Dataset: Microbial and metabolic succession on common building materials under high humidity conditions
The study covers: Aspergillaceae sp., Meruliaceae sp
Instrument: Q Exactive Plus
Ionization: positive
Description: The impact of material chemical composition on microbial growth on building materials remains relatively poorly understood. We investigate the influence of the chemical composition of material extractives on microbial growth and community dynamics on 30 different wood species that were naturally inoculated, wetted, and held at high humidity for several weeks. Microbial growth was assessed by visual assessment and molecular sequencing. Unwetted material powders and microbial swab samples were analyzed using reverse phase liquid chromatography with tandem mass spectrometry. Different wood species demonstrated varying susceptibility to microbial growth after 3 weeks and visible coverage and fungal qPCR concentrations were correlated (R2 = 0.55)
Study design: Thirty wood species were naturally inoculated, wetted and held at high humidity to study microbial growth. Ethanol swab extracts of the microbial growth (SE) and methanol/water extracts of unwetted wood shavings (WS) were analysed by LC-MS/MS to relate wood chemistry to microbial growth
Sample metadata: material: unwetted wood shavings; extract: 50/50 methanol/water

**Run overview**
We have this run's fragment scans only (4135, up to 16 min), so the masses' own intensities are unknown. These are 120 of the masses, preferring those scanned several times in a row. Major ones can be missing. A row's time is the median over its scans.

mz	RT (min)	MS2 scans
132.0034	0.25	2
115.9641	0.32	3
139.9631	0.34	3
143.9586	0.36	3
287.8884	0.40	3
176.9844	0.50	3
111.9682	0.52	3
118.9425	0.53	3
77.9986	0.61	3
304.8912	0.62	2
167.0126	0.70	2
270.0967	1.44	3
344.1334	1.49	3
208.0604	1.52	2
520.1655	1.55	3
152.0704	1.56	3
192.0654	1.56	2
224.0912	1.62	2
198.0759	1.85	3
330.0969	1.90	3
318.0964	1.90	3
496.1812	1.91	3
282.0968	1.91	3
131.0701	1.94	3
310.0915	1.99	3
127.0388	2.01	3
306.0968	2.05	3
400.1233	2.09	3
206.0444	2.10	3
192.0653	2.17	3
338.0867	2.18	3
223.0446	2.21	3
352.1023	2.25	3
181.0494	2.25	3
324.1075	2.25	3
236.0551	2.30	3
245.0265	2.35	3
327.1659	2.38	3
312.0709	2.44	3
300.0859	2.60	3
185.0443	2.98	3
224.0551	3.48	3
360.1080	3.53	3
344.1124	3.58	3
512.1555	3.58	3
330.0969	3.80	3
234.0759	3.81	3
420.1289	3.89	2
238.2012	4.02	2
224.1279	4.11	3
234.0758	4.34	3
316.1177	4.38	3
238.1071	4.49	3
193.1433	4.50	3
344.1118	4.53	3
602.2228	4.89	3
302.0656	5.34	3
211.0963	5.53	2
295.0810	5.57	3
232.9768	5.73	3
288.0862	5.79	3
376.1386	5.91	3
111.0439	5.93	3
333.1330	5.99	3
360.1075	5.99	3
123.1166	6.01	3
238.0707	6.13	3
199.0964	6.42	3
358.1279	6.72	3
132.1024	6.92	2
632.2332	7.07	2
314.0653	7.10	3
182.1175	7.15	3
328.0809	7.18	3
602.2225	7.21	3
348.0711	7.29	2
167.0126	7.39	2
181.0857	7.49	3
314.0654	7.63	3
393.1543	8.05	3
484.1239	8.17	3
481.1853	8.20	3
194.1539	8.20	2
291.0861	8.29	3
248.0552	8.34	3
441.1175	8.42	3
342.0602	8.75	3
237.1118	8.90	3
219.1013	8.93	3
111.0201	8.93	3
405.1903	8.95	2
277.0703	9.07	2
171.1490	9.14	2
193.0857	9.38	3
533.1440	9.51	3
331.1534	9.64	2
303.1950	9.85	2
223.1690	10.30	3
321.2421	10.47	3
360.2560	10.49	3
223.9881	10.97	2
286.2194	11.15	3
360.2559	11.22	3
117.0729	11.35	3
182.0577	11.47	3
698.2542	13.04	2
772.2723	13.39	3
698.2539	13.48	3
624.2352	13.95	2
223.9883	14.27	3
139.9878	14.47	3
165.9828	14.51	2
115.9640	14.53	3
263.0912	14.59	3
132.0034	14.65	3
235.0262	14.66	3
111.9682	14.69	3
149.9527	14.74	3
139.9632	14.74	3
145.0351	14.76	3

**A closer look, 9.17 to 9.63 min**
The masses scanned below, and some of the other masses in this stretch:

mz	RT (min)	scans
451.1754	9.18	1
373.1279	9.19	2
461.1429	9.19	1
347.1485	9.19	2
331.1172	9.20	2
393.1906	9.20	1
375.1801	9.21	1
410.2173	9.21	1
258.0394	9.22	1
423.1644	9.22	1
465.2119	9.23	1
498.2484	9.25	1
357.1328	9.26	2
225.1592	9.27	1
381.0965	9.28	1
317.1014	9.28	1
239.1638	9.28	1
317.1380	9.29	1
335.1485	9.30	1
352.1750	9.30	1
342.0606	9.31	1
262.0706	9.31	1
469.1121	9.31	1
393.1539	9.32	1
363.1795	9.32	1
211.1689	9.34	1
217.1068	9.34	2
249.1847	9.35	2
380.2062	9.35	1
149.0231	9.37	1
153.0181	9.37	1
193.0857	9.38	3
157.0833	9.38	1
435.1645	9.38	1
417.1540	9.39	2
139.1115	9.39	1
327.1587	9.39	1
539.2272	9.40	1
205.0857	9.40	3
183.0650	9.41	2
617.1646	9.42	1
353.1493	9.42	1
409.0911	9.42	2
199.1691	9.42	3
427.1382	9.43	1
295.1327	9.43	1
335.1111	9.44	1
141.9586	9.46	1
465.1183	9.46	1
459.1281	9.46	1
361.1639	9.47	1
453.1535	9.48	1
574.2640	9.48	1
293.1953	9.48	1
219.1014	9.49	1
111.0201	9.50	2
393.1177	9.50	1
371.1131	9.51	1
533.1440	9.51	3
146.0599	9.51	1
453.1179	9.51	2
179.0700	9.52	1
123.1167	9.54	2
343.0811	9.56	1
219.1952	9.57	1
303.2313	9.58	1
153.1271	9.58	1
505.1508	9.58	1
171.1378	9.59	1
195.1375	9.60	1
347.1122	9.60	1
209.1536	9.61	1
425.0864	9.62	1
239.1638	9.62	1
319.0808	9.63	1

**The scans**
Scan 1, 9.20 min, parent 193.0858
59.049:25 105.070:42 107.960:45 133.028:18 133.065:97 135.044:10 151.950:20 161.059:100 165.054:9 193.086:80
Assigned ions: 161.059 C10H9O2+, 133.065 C9H9O+. The ion is C11H13O3+.

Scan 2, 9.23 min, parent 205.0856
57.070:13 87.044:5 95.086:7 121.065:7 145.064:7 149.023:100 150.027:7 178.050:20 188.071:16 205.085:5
Precursor loses C4H8 to 149.023. Assigned ions: 149.023 C8H5O3+, 145.064 C10H9O+, 121.065 C8H9O+, 87.044 C4H7O2+, 57.070 C4H9+. [M+H-H2O]+ of C12H14O4; best candidate, uncertain: Monobutyl phthalate, CCCCOC(=O)c1ccccc1C(=O)O.
Structure candidates for C12H14O4 [M+H-H2O]+, most likely first:
- 51% Monobutyl phthalate, CCCCOC(=O)c1ccccc1C(=O)O
- 49% other

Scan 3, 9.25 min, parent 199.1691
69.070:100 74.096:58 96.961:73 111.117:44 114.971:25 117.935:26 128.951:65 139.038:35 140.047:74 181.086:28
Peaks explained: 111.117 C8H15+, 69.070 C5H9+. Ion C12H23O2+, likely [M+H]+ of C12H22O2; structure open. Much of the strong signal is not assigned to this ion.

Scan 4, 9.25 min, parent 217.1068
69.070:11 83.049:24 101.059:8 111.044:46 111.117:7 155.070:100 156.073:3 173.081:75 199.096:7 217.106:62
Fragments: 173.081 C8H13O4+, 155.070 C8H11O3+, 111.044 C6H7O2+, 83.049 C5H7O+. [M+H]+ of C10H16O5; best candidate, uncertain: Lactone G (AA-DEG), O=C1CCCCC(=O)OCCOCCO1.
Structure candidates for C10H16O5 [M+H]+, most likely first:
- 61% Lactone G (AA-DEG), O=C1CCCCC(=O)OCCOCCO1
- 39% other

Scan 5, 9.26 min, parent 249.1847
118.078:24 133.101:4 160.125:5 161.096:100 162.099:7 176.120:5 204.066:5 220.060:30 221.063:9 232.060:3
Ion C16H25O2+, likely [M+H]+ of C16H24O2; structure open. Class: Organooxygen compounds.

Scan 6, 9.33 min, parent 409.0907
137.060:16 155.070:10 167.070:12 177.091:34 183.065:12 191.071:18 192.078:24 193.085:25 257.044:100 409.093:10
Ion formula probably C22H17O8+.

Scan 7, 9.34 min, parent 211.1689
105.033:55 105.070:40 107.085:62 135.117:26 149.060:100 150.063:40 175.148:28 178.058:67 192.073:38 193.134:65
Precursor loses 2 H2O to 175.148. Fragments: 107.085 C8H11+, 105.070 C8H9+. Ion formula probably C13H23O2+. Much of the strong signal is not assigned to this ion.

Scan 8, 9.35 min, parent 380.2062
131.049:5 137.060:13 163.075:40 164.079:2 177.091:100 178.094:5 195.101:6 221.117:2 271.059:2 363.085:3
Assigned product ions: 195.101 C11H15O3+, 177.091 C11H13O2+, 163.075 C10H11O2+, 137.060 C8H9O2+. Ion C20H30NO6+, likely [M+NH4]+ of C20H26O6; structure open.

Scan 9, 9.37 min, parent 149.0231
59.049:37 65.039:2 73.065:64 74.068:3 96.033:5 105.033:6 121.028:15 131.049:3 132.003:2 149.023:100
Precursor loses CO to 121.028. Ion formula probably C8H5O3+. May be an in-source fragment.

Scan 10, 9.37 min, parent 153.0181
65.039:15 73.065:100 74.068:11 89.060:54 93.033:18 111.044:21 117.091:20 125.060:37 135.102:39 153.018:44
Ion formula probably C7H5O4+. Much of the strong signal is not assigned to this ion.

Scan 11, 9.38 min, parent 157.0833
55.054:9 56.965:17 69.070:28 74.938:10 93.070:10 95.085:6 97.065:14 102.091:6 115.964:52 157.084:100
The ion is C6H14NaO3+. Another ion of the same compound would help confirm this.

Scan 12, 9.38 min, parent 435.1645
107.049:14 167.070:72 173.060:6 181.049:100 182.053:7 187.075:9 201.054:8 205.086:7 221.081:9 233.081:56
Fragments: 233.081 C13H13O4+, 221.081 C12H13O4+, 187.075 C12H11O2+, 181.049 C9H9O4+, 167.070 C9H11O3+, 107.049 C7H7O+. Ion C22H27O9+, likely [M+H]+ of C22H26O9; structure open. Class: Furanoid lignans.
Structure candidates for C22H26O9 [M+H]+, most likely first:
- 45% Ciwujiatone, COc1cc(C(=O)C2COC(c3cc(OC)c(O)c(OC)c3)C2CO)cc(OC)c1O
- 3% COc1cc(C2OCC3C2COC3(O)c2cc(OC)c(O)c(OC)c2)cc(OC)c1O (in silico)
- 52% other

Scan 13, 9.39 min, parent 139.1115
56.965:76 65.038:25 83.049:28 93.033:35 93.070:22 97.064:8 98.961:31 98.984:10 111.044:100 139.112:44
Precursor loses C2H6O to 93.070, C4H8 to 83.049. Fragments: 83.049 C5H7O+, 65.038 C5H5+. The ion is C9H15O+. Much of the strong signal is not assigned to this ion.

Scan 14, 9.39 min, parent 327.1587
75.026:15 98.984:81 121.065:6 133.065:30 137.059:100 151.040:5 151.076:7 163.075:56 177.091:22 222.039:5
Peaks explained: 163.075 C10H11O2+, 137.059 C8H9O2+, 133.065 C9H9O+. The ion is C20H23O4+.

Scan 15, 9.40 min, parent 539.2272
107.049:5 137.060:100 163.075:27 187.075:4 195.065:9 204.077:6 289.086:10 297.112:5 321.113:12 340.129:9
Assigned ions: 321.113 C20H17O4+, 163.075 C10H11O2+, 137.060 C8H9O2+. The ion is C30H35O9+.

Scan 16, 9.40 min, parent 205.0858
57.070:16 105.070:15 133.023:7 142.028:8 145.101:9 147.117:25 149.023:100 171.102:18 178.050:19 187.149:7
Precursor loses C4H8 to 149.023. Assigned product ions: 149.023 C8H5O3+, 105.070 C8H9+, 57.070 C4H9+. Ion formula probably C12H13O3+.
Structure candidates for C12H14O4 [M+H-H2O]+, most likely first:
- 10% Diethyl phthalate, CCOC(=O)c1ccccc1C(=O)OCC
- 4% Monobutyl phthalate, CCCCOC(=O)c1ccccc1C(=O)O
- 86% other

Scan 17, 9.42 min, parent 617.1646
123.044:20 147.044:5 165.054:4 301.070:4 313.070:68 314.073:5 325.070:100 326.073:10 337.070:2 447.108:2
Assigned product ions: 325.070 C18H13O6+, 313.070 C17H13O6+. The ion is C33H29O12+.

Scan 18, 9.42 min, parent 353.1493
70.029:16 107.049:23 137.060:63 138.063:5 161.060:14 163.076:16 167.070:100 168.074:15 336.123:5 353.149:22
Assigned ions: 167.070 C9H11O3+, 137.060 C8H9O2+, 107.049 C7H7O+, 70.029 C3H4NO+. The ion is C20H21N2O4+.

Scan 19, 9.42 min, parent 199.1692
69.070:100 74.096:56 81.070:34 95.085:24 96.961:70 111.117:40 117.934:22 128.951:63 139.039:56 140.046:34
Assigned product ions: 111.117 C8H15+, 95.085 C7H11+, 81.070 C6H9+, 69.070 C5H9+. Ion C12H23O2+, likely [M+H]+ of C12H22O2; structure open. Much of the strong signal is not assigned to this ion.

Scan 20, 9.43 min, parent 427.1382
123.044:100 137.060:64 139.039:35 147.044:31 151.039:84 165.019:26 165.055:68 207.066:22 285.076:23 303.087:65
Assigned product ions: 303.087 C16H15O6+, 165.055 C9H9O3+, 151.039 C8H7O3+, 123.044 C7H7O2+. Ion C23H23O8+, likely [M+H]+ of C23H22O8; structure open.

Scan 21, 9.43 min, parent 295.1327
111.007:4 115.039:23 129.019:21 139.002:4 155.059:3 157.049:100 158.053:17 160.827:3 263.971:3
The ion is C19H19O3+. This scan alone may not settle the call. Much of the strong signal is not assigned to this ion.

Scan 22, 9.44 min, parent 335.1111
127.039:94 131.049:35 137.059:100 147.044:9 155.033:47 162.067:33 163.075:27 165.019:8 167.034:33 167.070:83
Ion C17H19O7+, likely [M+H]+ of C17H18O7; structure open. This scan alone may not settle the call.

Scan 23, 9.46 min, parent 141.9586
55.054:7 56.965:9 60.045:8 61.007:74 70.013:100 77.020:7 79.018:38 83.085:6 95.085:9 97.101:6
No formula scored well. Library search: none.

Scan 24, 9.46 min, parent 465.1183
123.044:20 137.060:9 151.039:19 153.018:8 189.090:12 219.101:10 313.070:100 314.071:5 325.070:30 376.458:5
Fragment formulas: 325.070 C18H13O6+, 313.070 C17H13O6+, 219.101 C13H15O3+, 189.090 C12H13O2+, 151.039 C8H7O3+, 123.044 C7H7O2+. Ion C25H21O9+, likely [M+H]+ of C25H20O9; structure open.

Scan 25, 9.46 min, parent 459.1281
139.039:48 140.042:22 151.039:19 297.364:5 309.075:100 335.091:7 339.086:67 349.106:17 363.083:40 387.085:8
Ion formula probably C23H23O10+.

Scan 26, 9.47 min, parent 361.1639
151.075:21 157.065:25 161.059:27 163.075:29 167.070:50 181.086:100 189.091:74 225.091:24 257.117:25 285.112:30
Fragments: 189.091 C12H13O2+, 181.086 C10H13O3+. The ion is C20H25O6+.

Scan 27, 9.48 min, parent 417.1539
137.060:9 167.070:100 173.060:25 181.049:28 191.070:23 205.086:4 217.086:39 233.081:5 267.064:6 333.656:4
Elutes with scan 12, and together they fit one molecule, C22H26O9, as [M+H]+ there and [M+H-H2O]+ here. That would make the ion C22H25O8+.
Structure candidates, most likely first:
- 24% Ciwujiatone, COc1cc(C(=O)C2COC(c3cc(OC)c(O)c(OC)c3)C2CO)cc(OC)c1O as [M+H-H2O]+
- 14% COc1cc(C2OCC3C(c4cc(OC)c5c(c4)OCO5)OCC23)cc(OC)c1O as [M+H]+
- 7% COc1cc(C2OCC3C(c4cc(OC)c(O)c(OC)c4)OCC23)cc(C=O)c1O as [M+H]+
- 55% other

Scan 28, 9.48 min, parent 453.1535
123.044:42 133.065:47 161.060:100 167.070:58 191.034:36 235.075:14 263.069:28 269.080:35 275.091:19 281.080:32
Fragment formulas: 167.070 C9H11O3+, 161.060 C10H9O2+, 133.065 C9H9O+, 123.044 C7H7O2+. Ion C25H25O8+, likely [M+H]+ of C25H24O8; structure open.
Structure candidates for C25H24O8 [M+H]+, most likely first:
- 44% COc1cc(C2c3c(O)cc(O)cc3C3C(c4ccc(O)c(O)c4)OCC23)cc(OC)c1O
- 56% other

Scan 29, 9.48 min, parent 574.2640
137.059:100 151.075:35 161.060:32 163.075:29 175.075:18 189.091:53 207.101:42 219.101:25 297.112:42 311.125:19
Fragment formulas: 189.091 C12H13O2+, 137.059 C8H9O2+. Ion C30H40NO10+, likely [M+NH4]+ of C30H36O10; structure open.
Structure candidates for C30H36O10 [M+NH4]+, most likely first:
- 19% COc1cc(C(O)C(CO)Oc2ccc(C3Oc4c(OC)cc(CCCO)cc4C3CO)cc2OC)ccc1O
- 81% other

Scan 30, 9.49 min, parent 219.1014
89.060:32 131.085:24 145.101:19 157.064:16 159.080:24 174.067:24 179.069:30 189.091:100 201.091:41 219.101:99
Precursor loses H2O to 201.091, CH2O to 189.091, C2H4O2 to 159.080, C2H2O3 to 145.101. The ion is C13H15O3+. This scan alone may not settle the call.

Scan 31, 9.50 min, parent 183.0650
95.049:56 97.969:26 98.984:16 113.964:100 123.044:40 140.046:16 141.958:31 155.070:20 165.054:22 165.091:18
Precursor loses H2O to 165.054, CO to 155.070, C2H4O2 to 123.044. Assigned product ions: 165.054 C9H9O3+, 155.070 C8H11O3+, 123.044 C7H7O2+, 95.049 C6H7O+. Ion C9H11O4+, likely [M+H]+ of C9H10O4; structure open. Much of the strong signal is not assigned to this ion.

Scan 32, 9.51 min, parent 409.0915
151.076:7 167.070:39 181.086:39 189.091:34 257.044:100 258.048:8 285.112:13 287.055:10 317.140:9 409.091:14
Fragments: 287.055 C15H11O6+, 257.044 C14H9O5+. Ion C22H17O8+, likely [M+H]+ of C22H16O8; structure open.

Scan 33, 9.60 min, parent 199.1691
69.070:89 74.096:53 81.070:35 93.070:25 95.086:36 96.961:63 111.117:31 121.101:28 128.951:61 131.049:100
Peaks explained: 95.086 C7H11+, 81.070 C6H9+, 69.070 C5H9+. Ion C12H23O2+, likely [M+H]+ of C12H22O2; structure open. Much of the strong signal is not assigned to this ion.

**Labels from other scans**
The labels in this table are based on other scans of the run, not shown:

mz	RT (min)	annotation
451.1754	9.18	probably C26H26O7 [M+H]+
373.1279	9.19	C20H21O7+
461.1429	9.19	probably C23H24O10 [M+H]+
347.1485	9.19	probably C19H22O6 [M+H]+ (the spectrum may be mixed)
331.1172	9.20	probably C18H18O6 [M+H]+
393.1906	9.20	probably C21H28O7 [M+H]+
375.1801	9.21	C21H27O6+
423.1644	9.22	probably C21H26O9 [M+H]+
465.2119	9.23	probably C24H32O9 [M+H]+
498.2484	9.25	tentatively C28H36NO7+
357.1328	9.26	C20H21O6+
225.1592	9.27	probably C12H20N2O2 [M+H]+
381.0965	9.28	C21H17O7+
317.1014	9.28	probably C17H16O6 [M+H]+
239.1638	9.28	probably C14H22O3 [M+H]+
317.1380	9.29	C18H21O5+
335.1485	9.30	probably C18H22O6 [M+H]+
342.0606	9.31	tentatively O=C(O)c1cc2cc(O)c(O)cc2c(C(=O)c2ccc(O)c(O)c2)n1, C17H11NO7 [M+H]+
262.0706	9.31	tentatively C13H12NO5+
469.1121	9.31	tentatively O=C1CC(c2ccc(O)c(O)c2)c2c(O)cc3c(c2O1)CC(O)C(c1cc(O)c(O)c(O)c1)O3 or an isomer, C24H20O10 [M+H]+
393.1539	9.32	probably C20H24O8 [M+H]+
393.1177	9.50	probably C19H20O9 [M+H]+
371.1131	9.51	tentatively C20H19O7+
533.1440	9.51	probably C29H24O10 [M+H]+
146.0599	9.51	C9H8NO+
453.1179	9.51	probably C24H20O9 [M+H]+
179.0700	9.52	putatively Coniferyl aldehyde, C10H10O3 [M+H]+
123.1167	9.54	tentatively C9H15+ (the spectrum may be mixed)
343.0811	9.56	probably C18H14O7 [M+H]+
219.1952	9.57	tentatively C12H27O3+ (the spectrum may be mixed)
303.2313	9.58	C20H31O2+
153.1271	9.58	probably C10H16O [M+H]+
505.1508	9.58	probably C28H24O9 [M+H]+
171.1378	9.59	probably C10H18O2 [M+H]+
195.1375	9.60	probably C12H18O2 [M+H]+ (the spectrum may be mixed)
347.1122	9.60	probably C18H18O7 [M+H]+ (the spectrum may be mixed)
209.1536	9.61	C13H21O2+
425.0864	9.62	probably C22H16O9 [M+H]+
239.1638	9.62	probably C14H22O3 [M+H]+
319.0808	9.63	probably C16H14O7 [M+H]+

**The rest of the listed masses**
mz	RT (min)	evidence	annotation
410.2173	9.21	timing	probably [M+NH4]+ of the molecule that gives 393.1906 (C21H28O7)
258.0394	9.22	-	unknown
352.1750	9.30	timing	probably [M+NH4]+ of the molecule that gives 335.1485 (C18H22O6)
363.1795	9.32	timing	probably [M+H]+ of the molecule that gives 380.2062 (C20H26O6)
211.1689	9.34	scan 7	tentatively C13H23O2+ (the spectrum may be mixed)
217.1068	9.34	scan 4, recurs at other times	tentatively Lactone G (AA-DEG), C10H16O5 [M+H]+, usually a lab contaminant (perhaps background, or a peak's tail)
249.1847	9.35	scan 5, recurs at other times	probably C16H24O2 [M+H]+ (perhaps background, or a peak's tail)
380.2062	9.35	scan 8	probably C20H26O6 [M+NH4]+
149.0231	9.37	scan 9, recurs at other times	tentatively C8H5O3+ (perhaps background, or a peak's tail)
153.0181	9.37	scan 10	tentatively C7H5O4+ (the spectrum may be mixed)
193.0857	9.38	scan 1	C11H13O3+
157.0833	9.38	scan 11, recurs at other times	probably C6H14NaO3+ (perhaps background, or a peak's tail)
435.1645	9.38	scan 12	probably C22H26O9 [M+H]+
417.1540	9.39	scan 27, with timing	probably [M+H-H2O]+ of the molecule that gives 435.1645 (C22H26O9)
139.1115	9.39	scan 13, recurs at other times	probably C9H15O+ (the spectrum may be mixed) (perhaps background, or a peak's tail)
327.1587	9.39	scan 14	C20H23O4+
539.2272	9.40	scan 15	C30H35O9+
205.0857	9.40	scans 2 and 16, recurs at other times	tentatively Monobutyl phthalate, C12H14O4 [M+H-H2O]+, usually a lab contaminant (perhaps background, or a peak's tail)
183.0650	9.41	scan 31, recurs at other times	probably C9H10O4 [M+H]+ (the spectrum may be mixed) (perhaps background, or a peak's tail)
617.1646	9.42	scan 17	C33H29O12+
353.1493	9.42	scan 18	C20H21N2O4+
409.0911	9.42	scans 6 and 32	probably C22H16O8 [M+H]+
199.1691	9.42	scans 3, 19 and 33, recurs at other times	probably C12H22O2 [M+H]+ (the spectrum may be mixed) (perhaps background, or a peak's tail)
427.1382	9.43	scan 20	probably C23H22O8 [M+H]+
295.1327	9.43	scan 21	probably C19H19O3+ (the spectrum may be mixed)
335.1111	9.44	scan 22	probably C17H18O7 [M+H]+
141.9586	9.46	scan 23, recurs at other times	unknown (perhaps background, or a peak's tail)
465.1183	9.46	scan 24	probably C25H20O9 [M+H]+
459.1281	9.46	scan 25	tentatively C23H23O10+
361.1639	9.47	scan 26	C20H25O6+
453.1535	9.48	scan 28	probably C25H24O8 [M+H]+
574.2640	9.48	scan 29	probably C30H36O10 [M+NH4]+
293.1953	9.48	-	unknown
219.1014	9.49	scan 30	probably C13H15O3+
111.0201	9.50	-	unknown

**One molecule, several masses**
- At 9.20 min, 2 masses probably come from one molecule, C21H28O7: 393.1906 [M+H]+ and 410.2173 [M+NH4]+.
- At 9.30 min, 2 masses probably come from one molecule, C18H22O6: 335.1485 [M+H]+ and 352.1750 [M+NH4]+.
- At 9.35 min, 2 masses probably come from one molecule, C20H26O6: 380.2062 [M+NH4]+ and 363.1795 [M+H]+.
- At 9.38 min, 2 masses probably come from one molecule, C22H26O9: 435.1645 [M+H]+ and 417.1540 [M+H-H2O]+.